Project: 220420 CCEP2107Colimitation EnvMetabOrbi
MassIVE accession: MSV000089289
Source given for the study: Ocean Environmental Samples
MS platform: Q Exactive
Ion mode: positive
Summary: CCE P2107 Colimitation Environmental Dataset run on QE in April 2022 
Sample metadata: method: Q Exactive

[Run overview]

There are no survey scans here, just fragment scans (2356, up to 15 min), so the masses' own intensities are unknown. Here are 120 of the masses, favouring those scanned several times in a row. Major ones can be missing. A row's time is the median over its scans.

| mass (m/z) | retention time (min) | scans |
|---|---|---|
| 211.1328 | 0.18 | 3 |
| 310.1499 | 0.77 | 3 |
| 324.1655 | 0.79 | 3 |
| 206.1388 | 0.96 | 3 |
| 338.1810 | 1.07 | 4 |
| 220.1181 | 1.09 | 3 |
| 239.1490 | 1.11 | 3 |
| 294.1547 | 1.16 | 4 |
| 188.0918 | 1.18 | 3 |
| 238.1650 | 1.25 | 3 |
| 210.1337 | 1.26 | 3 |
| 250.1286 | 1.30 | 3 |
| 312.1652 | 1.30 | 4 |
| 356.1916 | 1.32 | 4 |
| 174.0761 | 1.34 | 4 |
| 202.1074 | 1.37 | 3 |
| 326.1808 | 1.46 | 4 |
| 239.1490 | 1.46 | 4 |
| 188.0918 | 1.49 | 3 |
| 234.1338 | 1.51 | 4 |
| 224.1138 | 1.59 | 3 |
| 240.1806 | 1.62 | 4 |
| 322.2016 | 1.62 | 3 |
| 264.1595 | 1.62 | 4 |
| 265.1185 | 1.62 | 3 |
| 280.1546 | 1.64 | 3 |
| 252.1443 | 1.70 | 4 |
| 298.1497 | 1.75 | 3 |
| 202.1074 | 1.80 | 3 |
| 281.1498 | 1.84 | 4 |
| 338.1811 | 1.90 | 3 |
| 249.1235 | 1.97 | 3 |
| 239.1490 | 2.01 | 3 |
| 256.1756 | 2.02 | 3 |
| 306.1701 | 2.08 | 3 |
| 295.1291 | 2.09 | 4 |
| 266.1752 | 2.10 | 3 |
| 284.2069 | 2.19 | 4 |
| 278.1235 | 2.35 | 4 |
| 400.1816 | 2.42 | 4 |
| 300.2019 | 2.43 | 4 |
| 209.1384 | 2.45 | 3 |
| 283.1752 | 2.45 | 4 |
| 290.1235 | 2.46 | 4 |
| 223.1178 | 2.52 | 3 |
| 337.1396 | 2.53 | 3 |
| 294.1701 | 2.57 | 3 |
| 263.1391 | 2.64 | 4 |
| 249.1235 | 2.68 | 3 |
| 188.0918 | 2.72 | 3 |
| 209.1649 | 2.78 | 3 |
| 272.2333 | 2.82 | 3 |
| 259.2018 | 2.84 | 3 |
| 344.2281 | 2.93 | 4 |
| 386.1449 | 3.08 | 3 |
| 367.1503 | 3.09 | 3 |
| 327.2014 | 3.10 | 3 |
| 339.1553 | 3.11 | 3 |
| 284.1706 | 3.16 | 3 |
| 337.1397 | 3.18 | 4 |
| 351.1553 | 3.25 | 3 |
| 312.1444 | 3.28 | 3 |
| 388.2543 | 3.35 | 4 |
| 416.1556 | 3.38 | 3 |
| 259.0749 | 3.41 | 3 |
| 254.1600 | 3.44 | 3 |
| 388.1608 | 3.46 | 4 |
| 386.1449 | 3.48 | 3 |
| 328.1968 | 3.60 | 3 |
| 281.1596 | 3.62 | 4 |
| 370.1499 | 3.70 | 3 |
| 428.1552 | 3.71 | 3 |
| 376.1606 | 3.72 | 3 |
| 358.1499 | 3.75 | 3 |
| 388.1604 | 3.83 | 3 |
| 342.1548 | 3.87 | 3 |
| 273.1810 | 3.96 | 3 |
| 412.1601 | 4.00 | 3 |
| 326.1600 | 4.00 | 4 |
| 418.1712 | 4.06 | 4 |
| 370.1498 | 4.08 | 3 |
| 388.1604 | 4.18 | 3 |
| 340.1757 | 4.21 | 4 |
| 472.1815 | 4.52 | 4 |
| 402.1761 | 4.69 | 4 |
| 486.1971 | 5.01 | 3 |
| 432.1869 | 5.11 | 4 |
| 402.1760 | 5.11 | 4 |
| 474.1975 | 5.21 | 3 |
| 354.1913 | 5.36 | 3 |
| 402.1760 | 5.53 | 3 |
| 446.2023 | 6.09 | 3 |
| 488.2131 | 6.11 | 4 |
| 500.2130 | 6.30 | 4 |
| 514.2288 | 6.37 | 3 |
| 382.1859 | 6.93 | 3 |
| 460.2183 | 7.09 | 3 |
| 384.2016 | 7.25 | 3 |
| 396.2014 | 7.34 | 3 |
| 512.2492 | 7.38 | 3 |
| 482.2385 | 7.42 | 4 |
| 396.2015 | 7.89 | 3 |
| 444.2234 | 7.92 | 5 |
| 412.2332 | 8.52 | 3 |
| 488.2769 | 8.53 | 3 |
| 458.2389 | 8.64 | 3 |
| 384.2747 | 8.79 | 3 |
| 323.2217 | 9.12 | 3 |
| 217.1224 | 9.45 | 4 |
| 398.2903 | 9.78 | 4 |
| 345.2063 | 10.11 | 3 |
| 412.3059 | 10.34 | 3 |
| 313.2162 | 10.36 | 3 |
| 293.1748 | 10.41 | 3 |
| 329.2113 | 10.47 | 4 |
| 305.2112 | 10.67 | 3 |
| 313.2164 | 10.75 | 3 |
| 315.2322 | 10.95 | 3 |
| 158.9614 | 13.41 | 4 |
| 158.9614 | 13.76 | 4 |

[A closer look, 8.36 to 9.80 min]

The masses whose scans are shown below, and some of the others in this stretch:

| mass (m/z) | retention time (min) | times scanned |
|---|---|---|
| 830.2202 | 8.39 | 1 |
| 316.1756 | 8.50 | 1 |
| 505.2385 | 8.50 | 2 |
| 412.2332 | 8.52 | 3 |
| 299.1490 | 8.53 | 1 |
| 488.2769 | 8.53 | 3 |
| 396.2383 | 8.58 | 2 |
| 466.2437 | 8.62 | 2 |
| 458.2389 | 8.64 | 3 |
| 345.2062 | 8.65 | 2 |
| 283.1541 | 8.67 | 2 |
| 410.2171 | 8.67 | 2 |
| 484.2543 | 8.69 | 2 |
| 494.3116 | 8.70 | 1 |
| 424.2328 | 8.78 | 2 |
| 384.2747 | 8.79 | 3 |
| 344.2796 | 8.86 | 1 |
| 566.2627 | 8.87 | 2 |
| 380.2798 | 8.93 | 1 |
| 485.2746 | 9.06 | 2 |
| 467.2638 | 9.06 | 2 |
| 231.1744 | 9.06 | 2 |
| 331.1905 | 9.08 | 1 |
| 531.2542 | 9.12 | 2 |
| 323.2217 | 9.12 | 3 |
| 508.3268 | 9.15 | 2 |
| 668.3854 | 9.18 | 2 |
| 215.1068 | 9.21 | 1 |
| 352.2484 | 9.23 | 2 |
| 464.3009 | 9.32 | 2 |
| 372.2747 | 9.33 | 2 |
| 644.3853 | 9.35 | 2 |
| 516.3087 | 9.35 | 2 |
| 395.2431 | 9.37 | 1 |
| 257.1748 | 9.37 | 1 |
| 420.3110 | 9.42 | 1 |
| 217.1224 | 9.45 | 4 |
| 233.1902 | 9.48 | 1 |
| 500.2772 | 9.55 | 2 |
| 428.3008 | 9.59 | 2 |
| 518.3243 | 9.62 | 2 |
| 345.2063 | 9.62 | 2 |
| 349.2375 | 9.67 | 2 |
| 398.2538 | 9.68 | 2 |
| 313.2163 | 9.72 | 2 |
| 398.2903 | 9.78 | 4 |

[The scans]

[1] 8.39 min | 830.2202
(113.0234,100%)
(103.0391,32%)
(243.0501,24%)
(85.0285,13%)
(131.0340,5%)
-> Low-mass fragments fit 113.0234 C5H5O3+, 103.0391 C4H7O3+, 85.0285 C4H5O2+. No confident formula. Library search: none.

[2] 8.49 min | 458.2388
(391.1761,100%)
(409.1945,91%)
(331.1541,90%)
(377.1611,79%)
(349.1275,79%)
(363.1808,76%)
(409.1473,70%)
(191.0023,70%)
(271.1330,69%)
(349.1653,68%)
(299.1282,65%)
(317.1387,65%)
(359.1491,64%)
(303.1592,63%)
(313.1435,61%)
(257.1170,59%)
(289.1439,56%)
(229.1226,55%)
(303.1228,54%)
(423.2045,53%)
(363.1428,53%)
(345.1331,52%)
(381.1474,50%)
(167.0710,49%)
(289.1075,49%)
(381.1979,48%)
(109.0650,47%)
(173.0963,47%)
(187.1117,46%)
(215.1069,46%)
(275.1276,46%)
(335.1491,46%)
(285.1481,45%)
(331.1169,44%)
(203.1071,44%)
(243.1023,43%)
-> C22H36NO9+; most likely C22H32O9 as [M+NH4]+. No structure assigned.

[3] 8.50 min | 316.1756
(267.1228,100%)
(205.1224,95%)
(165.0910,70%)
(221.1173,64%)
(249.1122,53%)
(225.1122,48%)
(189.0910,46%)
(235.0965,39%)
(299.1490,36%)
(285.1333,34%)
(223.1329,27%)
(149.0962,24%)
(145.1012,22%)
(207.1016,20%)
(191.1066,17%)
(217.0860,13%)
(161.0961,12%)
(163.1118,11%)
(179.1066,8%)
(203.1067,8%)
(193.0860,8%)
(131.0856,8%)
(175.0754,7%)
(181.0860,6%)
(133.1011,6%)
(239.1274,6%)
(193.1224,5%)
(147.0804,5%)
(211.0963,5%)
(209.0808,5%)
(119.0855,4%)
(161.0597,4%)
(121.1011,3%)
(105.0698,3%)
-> C15H26NO6+; most likely C15H22O6 as [M+NH4]+. No structure assigned. Confidence 0.99.
Peak formulas, by exact mass:
299.1490 = C15H23O6+
285.1333 = C14H21O6+
267.1228 = C14H19O5+
249.1122 = C14H17O4+
239.1274 = C13H19O4+
235.0965 = C13H15O4+
225.1122 = C12H17O4+
223.1329 = C13H19O3+
221.1173 = C13H17O3+
217.0860 = C13H13O3+
211.0963 = C11H15O4+
207.1016 = C12H15O3+
205.1224 = C13H17O2+
203.1067 = C13H15O2+
193.1224 = C12H17O2+
191.1066 = C12H15O2+
189.0910 = C12H13O2+
181.0860 = C10H13O3+
179.1066 = C11H15O2+
165.0910 = C10H13O2+
163.1118 = C11H15O+
161.0961 = C11H13O+
149.0962 = C10H13O+
147.0804 = C10H11O+
145.1012 = C11H13+
133.1011 = C10H13+
131.0856 = C10H11+
119.0855 = C9H11+

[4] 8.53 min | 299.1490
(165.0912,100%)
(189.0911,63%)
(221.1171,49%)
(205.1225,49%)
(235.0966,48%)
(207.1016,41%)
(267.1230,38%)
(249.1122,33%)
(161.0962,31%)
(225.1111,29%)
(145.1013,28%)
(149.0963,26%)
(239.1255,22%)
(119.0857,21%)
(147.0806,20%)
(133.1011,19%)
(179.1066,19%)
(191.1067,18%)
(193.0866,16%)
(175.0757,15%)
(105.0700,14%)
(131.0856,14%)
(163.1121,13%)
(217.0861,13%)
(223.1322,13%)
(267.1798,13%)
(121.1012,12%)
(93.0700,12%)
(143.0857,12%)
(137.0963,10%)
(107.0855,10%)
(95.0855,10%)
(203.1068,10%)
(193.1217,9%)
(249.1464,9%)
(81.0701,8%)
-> Appears at about the same time as scan 3, and together they fit one molecule, C15H22O6, as [M+NH4]+ there and [M+H]+ here. So this ion is probably C15H23O6+.
Peak formulas, by exact mass:
267.1230 = C14H19O5+
249.1122 = C14H17O4+
235.0966 = C13H15O4+
223.1322 = C13H19O3+
221.1171 = C13H17O3+
217.0861 = C13H13O3+
207.1016 = C12H15O3+
205.1225 = C13H17O2+
203.1068 = C13H15O2+
193.1217 = C12H17O2+
193.0866 = C11H13O3+
191.1067 = C12H15O2+
189.0911 = C12H13O2+
179.1066 = C11H15O2+
165.0912 = C10H13O2+
163.1121 = C11H15O+
161.0962 = C11H13O+
149.0963 = C10H13O+
147.0806 = C10H11O+
145.1013 = C11H13+
143.0857 = C11H11+
137.0963 = C9H13O+
133.1011 = C10H13+
131.0856 = C10H11+
121.1012 = C9H13+
119.0857 = C9H11+
107.0855 = C8H11+
105.0700 = C8H9+
95.0855 = C7H11+
93.0700 = C7H9+
81.0701 = C6H9+

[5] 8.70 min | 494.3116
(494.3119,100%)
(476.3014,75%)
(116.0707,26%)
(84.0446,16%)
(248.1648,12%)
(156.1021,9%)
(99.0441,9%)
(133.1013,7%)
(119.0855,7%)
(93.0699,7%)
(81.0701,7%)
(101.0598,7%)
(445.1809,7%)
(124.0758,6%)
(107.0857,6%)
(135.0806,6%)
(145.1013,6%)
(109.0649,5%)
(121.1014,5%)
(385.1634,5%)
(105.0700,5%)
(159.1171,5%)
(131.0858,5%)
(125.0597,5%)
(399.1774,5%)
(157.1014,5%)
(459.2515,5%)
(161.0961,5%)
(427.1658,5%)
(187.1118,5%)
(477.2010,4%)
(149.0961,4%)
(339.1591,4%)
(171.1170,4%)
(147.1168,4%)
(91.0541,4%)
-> Composition C27H44NO7+; not identified further. Confidence 1.00.
Peak formulas, by exact mass:
494.3119 = precursor
476.3014 = C27H42NO6+
248.1648 = C15H22NO2+
187.1118 = C13H15O+
171.1170 = C13H15+
161.0961 = C11H13O+
159.1171 = C12H15+
157.1014 = C12H13+
156.1021 = C8H14NO2+
149.0961 = C10H13O+
147.1168 = C11H15+
145.1013 = C11H13+
135.0806 = C9H11O+
133.1013 = C10H13+
131.0858 = C10H11+
125.0597 = C7H9O2+
124.0758 = C7H10NO+
121.1014 = C9H13+
119.0855 = C9H11+
116.0707 = C5H10NO2+
109.0649 = C7H9O+
107.0857 = C8H11+
105.0700 = C8H9+
101.0598 = C5H9O2+
99.0441 = C5H7O2+
93.0699 = C7H9+
91.0541 = C7H7+
84.0446 = C4H6NO+
81.0701 = C6H9+

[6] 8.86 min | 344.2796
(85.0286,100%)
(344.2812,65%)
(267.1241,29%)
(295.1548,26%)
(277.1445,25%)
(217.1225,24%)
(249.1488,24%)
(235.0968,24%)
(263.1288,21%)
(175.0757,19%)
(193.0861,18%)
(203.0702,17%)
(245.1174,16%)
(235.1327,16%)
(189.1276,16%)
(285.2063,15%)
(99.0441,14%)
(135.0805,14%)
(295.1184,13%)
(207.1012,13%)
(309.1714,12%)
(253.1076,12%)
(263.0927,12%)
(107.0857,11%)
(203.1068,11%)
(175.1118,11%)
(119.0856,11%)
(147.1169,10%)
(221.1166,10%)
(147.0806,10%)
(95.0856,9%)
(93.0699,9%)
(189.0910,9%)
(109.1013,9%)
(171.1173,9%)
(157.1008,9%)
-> Ion formula probably C19H38NO4+. Some main peaks are unassigned, so the spectrum may be mixed.

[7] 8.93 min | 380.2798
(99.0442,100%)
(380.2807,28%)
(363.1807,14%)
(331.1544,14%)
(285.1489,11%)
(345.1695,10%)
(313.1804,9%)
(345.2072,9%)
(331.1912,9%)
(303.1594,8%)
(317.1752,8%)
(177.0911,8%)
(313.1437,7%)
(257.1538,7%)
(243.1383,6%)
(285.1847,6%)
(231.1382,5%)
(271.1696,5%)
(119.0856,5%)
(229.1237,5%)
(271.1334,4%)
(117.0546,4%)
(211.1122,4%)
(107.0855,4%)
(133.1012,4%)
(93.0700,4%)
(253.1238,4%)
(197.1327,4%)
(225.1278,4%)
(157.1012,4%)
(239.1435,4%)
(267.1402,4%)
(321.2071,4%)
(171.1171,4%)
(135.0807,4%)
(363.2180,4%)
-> Ion formula probably C22H38NO4+. Confidence 0.81.
Peak formulas, by exact mass:
380.2807 = precursor
285.1847 = C19H25O2+
197.1327 = C15H17+
177.0911 = C11H13O2+
133.1012 = C10H13+
119.0856 = C9H11+
117.0546 = C5H9O3+
107.0855 = C8H11+
99.0442 = C5H7O2+
93.0700 = C7H9+

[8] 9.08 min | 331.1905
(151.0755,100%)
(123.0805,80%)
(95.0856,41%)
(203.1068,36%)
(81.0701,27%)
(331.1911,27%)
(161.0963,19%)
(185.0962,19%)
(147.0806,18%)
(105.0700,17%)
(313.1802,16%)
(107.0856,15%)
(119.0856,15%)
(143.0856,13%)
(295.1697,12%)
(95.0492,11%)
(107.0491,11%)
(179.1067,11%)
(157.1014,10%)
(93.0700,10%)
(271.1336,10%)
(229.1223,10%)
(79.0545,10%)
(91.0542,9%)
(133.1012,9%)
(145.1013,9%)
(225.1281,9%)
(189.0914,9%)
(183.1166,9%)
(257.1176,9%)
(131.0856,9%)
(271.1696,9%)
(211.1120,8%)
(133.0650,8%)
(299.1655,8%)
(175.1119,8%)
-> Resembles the [M+H]+ spectrum of adrenosterone (CC12CC(=O)C3C(CCC4=CC(=O)CCC43C)C1CCC2=O, m/z 301.1798); the precursor differs by +CH2O. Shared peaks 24, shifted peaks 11. Ion C20H27O4+, neutral C20H26O4. The formula is firmer than the structure.
Peak formulas, by exact mass:
331.1911 = precursor
313.1802 = C20H25O3+
295.1697 = C20H23O2+
229.1223 = C15H17O2+
225.1281 = C16H17O+
211.1120 = C15H15O+
189.0914 = C12H13O2+
185.0962 = C13H13O+
179.1067 = C11H15O2+
175.1119 = C12H15O+
161.0963 = C11H13O+
157.1014 = C12H13+
151.0755 = C9H11O2+
147.0806 = C10H11O+
145.1013 = C11H13+
143.0856 = C11H11+
133.1012 = C10H13+
133.0650 = C9H9O+
131.0856 = C10H11+
123.0805 = C8H11O+
119.0856 = C9H11+
107.0856 = C8H11+
107.0491 = C7H7O+
105.0700 = C8H9+
95.0856 = C7H11+
93.0700 = C7H9+
91.0542 = C7H7+
81.0701 = C6H9+
79.0545 = C6H7+

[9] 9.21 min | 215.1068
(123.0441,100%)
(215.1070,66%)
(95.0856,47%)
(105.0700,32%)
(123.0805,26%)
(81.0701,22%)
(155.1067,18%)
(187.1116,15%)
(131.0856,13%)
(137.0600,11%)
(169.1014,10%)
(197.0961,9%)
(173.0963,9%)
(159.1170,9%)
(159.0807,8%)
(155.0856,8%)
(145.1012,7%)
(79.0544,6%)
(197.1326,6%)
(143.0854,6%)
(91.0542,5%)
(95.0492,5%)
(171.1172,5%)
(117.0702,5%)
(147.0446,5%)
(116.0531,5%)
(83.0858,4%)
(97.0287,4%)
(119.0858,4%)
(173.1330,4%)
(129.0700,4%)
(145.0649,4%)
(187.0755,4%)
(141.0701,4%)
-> Composition C14H15O2+; not identified further. Confidence 1.00.
Peak formulas, by exact mass:
215.1070 = precursor
197.0961 = C14H13O+
187.1116 = C13H15O+
173.0963 = C12H13O+
171.1172 = C13H15+
169.1014 = C13H13+
159.1170 = C12H15+
159.0807 = C11H11O+
155.0856 = C12H11+
147.0446 = C9H7O2+
145.1012 = C11H13+
143.0854 = C11H11+
137.0600 = C8H9O2+
131.0856 = C10H11+
123.0805 = C8H11O+
123.0441 = C7H7O2+
119.0858 = C9H11+
117.0702 = C9H9+
105.0700 = C8H9+
97.0287 = C5H5O2+
95.0856 = C7H11+
95.0492 = C6H7O+
91.0542 = C7H7+
83.0858 = C6H11+
81.0701 = C6H9+
79.0544 = C6H7+

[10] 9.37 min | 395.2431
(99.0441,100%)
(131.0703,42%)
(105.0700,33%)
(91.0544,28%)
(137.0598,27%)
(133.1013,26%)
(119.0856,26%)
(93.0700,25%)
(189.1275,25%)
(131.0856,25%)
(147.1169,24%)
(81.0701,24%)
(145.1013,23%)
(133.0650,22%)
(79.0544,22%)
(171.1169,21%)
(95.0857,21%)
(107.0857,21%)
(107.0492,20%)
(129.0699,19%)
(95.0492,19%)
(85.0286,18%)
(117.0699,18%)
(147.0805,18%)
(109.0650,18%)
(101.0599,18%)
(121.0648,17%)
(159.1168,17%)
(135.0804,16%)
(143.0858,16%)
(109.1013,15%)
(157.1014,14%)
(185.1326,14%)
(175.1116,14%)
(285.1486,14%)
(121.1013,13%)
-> C22H35O6+; most likely C22H34O6 as [M+H]+. No structure assigned. Confidence 0.90.
Peak formulas, by exact mass:
189.1275 = C13H17O+
185.1326 = C14H17+
175.1116 = C12H15O+
171.1169 = C13H15+
159.1168 = C12H15+
157.1014 = C12H13+
147.1169 = C11H15+
147.0805 = C10H11O+
145.1013 = C11H13+
143.0858 = C11H11+
137.0598 = C8H9O2+
135.0804 = C9H11O+
133.1013 = C10H13+
133.0650 = C9H9O+
131.0856 = C10H11+
131.0703 = C6H11O3+
129.0699 = C10H9+
121.1013 = C9H13+
121.0648 = C8H9O+
119.0856 = C9H11+
117.0699 = C9H9+
109.1013 = C8H13+
109.0650 = C7H9O+
107.0857 = C8H11+
107.0492 = C7H7O+
105.0700 = C8H9+
101.0599 = C5H9O2+
99.0441 = C5H7O2+
95.0857 = C7H11+
95.0492 = C6H7O+
93.0700 = C7H9+
91.0544 = C7H7+
85.0286 = C4H5O2+
81.0701 = C6H9+
79.0544 = C6H7+

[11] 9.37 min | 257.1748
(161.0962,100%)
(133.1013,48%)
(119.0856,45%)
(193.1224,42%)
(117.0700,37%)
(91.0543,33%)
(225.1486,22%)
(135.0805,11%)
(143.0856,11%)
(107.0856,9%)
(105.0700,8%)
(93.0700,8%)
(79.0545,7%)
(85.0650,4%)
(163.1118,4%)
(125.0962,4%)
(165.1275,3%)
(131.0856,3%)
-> C14H25O4+; most likely C14H24O4 as [M+H]+. No structure assigned. Confidence 0.95.
Peak formulas, by exact mass:
225.1486 = C13H21O3+
193.1224 = C12H17O2+
161.0962 = C11H13O+
143.0856 = C11H11+
135.0805 = C9H11O+
133.1013 = C10H13+
119.0856 = C9H11+
117.0700 = C9H9+
107.0856 = C8H11+
105.0700 = C8H9+
93.0700 = C7H9+
91.0543 = C7H7+
79.0545 = C6H7+
Chance of each structure for C14H24O4 [M+H]+:
COC(=O)CCCC=CCC=CCC(OC)OC (in silico) 0.07
4,4,9,9-tetramethoxycyclodeca-1,6-diene, COC1(OC)CC=CCC(OC)(OC)CC=CC1 0.05
something else 0.88

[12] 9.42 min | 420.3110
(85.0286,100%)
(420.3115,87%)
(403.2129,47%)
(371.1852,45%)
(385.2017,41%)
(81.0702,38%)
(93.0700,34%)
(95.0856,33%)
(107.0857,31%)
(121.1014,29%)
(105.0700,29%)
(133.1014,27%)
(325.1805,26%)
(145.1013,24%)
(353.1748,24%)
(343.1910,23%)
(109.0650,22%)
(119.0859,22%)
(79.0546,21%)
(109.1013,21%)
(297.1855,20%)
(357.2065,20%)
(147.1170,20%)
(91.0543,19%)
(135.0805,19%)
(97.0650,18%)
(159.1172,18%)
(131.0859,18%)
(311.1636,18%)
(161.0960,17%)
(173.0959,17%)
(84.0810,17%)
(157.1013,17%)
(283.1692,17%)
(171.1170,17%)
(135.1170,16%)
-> Composition C25H42NO4+; not identified further. Confidence 1.00.
Peak formulas, by exact mass:
420.3115 = precursor
173.0959 = C12H13O+
171.1170 = C13H15+
161.0960 = C11H13O+
159.1172 = C12H15+
157.1013 = C12H13+
147.1170 = C11H15+
145.1013 = C11H13+
135.1170 = C10H15+
135.0805 = C9H11O+
133.1014 = C10H13+
131.0859 = C10H11+
121.1014 = C9H13+
119.0859 = C9H11+
109.1013 = C8H13+
109.0650 = C7H9O+
107.0857 = C8H11+
105.0700 = C8H9+
97.0650 = C6H9O+
95.0856 = C7H11+
93.0700 = C7H9+
91.0543 = C7H7+
85.0286 = C4H5O2+
84.0810 = C5H10N+
81.0702 = C6H9+
79.0546 = C6H7+

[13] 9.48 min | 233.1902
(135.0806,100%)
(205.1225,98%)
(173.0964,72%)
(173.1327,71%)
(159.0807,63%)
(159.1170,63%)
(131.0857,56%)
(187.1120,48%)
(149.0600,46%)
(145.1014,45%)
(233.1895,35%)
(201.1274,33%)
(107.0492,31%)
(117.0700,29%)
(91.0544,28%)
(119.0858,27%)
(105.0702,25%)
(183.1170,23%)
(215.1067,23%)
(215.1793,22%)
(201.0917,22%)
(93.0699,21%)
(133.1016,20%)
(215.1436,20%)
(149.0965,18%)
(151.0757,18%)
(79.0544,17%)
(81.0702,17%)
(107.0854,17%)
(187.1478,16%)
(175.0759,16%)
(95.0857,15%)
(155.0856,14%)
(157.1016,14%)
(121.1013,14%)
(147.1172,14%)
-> Composition C16H25O+; not identified further. Confidence 0.95.
Peak formulas, by exact mass:
233.1895 = precursor
215.1793 = C16H23+
187.1478 = C14H19+
173.1327 = C13H17+
159.1170 = C12H15+
149.0965 = C10H13O+
147.1172 = C11H15+
145.1014 = C11H13+
135.0806 = C9H11O+
133.1016 = C10H13+
131.0857 = C10H11+
121.1013 = C9H13+
119.0858 = C9H11+
117.0700 = C9H9+
107.0854 = C8H11+
107.0492 = C7H7O+
105.0702 = C8H9+
95.0857 = C7H11+
93.0699 = C7H9+
91.0544 = C7H7+
81.0702 = C6H9+
79.0544 = C6H7+

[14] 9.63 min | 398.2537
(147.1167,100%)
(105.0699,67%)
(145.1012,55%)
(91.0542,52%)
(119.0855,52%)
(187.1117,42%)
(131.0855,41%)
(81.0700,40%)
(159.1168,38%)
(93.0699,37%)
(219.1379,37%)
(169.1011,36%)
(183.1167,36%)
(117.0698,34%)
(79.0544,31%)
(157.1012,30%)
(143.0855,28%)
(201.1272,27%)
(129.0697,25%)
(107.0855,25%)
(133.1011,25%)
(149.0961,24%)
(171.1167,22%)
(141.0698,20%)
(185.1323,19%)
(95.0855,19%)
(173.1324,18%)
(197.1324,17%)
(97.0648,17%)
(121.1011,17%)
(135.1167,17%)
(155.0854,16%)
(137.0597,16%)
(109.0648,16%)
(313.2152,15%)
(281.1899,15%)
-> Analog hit: a known compound | CC1CCC2(C)C(CC(O)C(O)C23CO3)C1(C)CCC1=CC(=O)OC1O | [M+NH4]+ | delta +14.0157 | +CH2. 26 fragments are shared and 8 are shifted. So [M+NH4]+ of C21H32O6. The scaffold is a hypothesis.
Peak formulas, by exact mass:
281.1899 = C20H25O+
197.1324 = C15H17+
187.1117 = C13H15O+
185.1323 = C14H17+
183.1167 = C14H15+
173.1324 = C13H17+
171.1167 = C13H15+
169.1011 = C13H13+
159.1168 = C12H15+
157.1012 = C12H13+
155.0854 = C12H11+
149.0961 = C10H13O+
147.1167 = C11H15+
145.1012 = C11H13+
143.0855 = C11H11+
135.1167 = C10H15+
133.1011 = C10H13+
131.0855 = C10H11+
121.1011 = C9H13+
119.0855 = C9H11+
117.0698 = C9H9+
109.0648 = C7H9O+
107.0855 = C8H11+
105.0699 = C8H9+
95.0855 = C7H11+
93.0699 = C7H9+
91.0542 = C7H7+
81.0700 = C6H9+
79.0544 = C6H7+

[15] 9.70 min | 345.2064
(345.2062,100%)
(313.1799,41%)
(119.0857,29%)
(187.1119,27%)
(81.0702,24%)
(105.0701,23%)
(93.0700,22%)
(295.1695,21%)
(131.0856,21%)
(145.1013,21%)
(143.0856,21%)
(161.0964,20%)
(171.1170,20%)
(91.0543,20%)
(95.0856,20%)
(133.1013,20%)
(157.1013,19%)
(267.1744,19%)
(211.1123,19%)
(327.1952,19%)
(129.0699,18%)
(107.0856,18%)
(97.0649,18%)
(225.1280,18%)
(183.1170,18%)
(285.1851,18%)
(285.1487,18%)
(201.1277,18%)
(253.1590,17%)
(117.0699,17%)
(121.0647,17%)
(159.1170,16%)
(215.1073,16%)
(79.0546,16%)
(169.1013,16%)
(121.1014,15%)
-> Composition C21H29O4+; not identified further. Confidence 1.00.
Peak formulas, by exact mass:
345.2062 = precursor
327.1952 = C21H27O3+
313.1799 = C20H25O3+
295.1695 = C20H23O2+
285.1851 = C19H25O2+
285.1487 = C18H21O3+
267.1744 = C19H23O+
253.1590 = C18H21O+
225.1280 = C16H17O+
215.1073 = C14H15O2+
211.1123 = C15H15O+
201.1277 = C14H17O+
187.1119 = C13H15O+
183.1170 = C14H15+
171.1170 = C13H15+
169.1013 = C13H13+
161.0964 = C11H13O+
159.1170 = C12H15+
157.1013 = C12H13+
145.1013 = C11H13+
143.0856 = C11H11+
133.1013 = C10H13+
131.0856 = C10H11+
129.0699 = C10H9+
121.1014 = C9H13+
121.0647 = C8H9O+
119.0857 = C9H11+
117.0699 = C9H9+
107.0856 = C8H11+
105.0701 = C8H9+
97.0649 = C6H9O+
95.0856 = C7H11+
93.0700 = C7H9+
91.0543 = C7H7+
81.0702 = C6H9+
79.0546 = C6H7+

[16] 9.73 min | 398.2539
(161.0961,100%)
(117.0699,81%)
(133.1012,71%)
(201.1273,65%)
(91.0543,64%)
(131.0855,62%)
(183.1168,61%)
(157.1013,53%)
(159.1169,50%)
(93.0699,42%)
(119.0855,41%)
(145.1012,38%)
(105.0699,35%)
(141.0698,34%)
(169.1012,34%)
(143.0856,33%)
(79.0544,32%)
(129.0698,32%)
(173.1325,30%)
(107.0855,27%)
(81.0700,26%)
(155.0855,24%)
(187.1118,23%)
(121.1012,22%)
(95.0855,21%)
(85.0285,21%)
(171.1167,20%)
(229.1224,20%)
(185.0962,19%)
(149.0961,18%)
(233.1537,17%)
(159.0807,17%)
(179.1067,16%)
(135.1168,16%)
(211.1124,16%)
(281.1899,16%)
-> Composition C21H36NO6+; not identified further. Confidence 0.98.
Peak formulas, by exact mass:
281.1899 = C20H25O+
233.1537 = C15H21O2+
211.1124 = C15H15O+
201.1273 = C14H17O+
187.1118 = C13H15O+
185.0962 = C13H13O+
183.1168 = C14H15+
179.1067 = C11H15O2+
173.1325 = C13H17+
171.1167 = C13H15+
169.1012 = C13H13+
161.0961 = C11H13O+
159.1169 = C12H15+
159.0807 = C11H11O+
157.1013 = C12H13+
155.0855 = C12H11+
149.0961 = C10H13O+
145.1012 = C11H13+
143.0856 = C11H11+
141.0698 = C11H9+
135.1168 = C10H15+
133.1012 = C10H13+
131.0855 = C10H11+
129.0698 = C10H9+
121.1012 = C9H13+
119.0855 = C9H11+
117.0699 = C9H9+
107.0855 = C8H11+
105.0699 = C8H9+
95.0855 = C7H11+
93.0699 = C7H9+
91.0543 = C7H7+
85.0285 = C4H5O2+
81.0700 = C6H9+
79.0544 = C6H7+

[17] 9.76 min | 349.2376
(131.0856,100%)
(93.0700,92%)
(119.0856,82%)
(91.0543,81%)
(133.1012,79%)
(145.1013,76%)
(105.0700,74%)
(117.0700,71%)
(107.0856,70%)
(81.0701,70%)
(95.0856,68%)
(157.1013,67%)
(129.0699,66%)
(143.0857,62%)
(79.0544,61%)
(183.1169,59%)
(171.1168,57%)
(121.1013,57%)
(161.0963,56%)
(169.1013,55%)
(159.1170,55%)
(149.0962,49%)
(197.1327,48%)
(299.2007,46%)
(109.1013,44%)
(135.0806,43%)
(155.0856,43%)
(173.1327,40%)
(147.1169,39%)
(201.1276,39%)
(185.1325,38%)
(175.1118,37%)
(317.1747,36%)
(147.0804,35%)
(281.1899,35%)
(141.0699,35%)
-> Level 3: related to the [M+H]+ ion of 7-hydroxy-1,4a-dimethyl-9-oxo-7-propan-2-yl-2,3,4,4b,5,6,10,10a-octahydrophenanthrene-1-carboxylic acid, CC(C)C1(O)C=C2C(=O)CC3C(C)(C(=O)O)CCCC3(C)C2CC1, with +CH2 (+14.0157 Da). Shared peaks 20, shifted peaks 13. Formula C21H32O4, [M+H]+. The formula is firmer than the structure.
Peak formulas, by exact mass:
185.1325 = C14H17+
183.1169 = C14H15+
175.1118 = C12H15O+
173.1327 = C13H17+
171.1168 = C13H15+
169.1013 = C13H13+
161.0963 = C11H13O+
159.1170 = C12H15+
157.1013 = C12H13+
155.0856 = C12H11+
149.0962 = C10H13O+
147.1169 = C11H15+
147.0804 = C10H11O+
145.1013 = C11H13+
143.0857 = C11H11+
135.0806 = C9H11O+
133.1012 = C10H13+
131.0856 = C10H11+
129.0699 = C10H9+
121.1013 = C9H13+
119.0856 = C9H11+
117.0700 = C9H9+
109.1013 = C8H13+
107.0856 = C8H11+
105.0700 = C8H9+
95.0856 = C7H11+
93.0700 = C7H9+
91.0543 = C7H7+
81.0701 = C6H9+
79.0544 = C6H7+

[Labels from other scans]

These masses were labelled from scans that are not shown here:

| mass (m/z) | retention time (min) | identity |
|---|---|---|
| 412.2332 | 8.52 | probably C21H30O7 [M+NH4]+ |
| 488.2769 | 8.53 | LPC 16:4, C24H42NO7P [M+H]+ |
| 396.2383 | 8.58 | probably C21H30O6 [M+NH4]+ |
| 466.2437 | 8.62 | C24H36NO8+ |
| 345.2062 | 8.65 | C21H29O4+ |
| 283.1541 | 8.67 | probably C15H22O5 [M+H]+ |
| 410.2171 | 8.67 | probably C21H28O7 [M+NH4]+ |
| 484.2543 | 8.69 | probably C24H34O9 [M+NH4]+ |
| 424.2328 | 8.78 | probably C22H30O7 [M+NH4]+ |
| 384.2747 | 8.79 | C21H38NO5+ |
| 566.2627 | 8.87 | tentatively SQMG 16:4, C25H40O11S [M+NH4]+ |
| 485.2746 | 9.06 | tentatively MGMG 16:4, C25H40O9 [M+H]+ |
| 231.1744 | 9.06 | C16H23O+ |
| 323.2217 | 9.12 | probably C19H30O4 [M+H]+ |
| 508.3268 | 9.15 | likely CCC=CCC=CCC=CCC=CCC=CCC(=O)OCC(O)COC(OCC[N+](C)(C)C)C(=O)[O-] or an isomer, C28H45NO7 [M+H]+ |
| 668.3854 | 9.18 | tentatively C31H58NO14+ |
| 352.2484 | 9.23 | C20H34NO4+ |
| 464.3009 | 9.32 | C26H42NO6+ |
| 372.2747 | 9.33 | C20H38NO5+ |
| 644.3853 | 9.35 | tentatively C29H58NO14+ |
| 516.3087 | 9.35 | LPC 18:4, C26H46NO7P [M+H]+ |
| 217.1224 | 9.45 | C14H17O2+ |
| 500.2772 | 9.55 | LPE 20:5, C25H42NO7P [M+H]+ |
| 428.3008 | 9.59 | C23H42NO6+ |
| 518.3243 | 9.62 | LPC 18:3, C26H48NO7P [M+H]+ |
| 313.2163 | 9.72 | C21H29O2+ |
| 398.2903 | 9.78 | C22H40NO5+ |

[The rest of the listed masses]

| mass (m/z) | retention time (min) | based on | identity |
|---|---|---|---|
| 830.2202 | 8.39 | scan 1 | unknown |
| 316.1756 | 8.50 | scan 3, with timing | probably [M+NH4]+ of the molecule that gives 299.1490 (C15H22O6) |
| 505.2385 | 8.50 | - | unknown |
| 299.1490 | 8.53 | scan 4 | probably C15H22O6 [M+H]+ |
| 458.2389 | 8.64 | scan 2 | probably C22H32O9 [M+NH4]+ |
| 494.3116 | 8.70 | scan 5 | C27H44NO7+ |
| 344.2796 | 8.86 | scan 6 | tentatively C19H38NO4+ (the spectrum may be mixed) |
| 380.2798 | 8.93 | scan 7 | tentatively C22H38NO4+ |
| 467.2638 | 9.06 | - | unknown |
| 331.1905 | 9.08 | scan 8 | probably C20H26O4 [M+H]+ |
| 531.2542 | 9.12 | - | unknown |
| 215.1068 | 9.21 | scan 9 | C14H15O2+ |
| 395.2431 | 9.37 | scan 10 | probably C22H34O6 [M+H]+ |
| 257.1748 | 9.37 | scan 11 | probably C14H24O4 [M+H]+ |
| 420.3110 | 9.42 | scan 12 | C25H42NO4+ |
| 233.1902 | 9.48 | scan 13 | C16H25O+ |
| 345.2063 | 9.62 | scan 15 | C21H29O4+ |
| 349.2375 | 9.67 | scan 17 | probably C21H32O4 [M+H]+ |
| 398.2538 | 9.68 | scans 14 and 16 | probably C21H32O6 [M+NH4]+ |

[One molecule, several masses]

- At 8.53 min, 2 masses probably come from one molecule, C15H22O6: 299.1490 [M+H]+ and 316.1756 [M+NH4]+.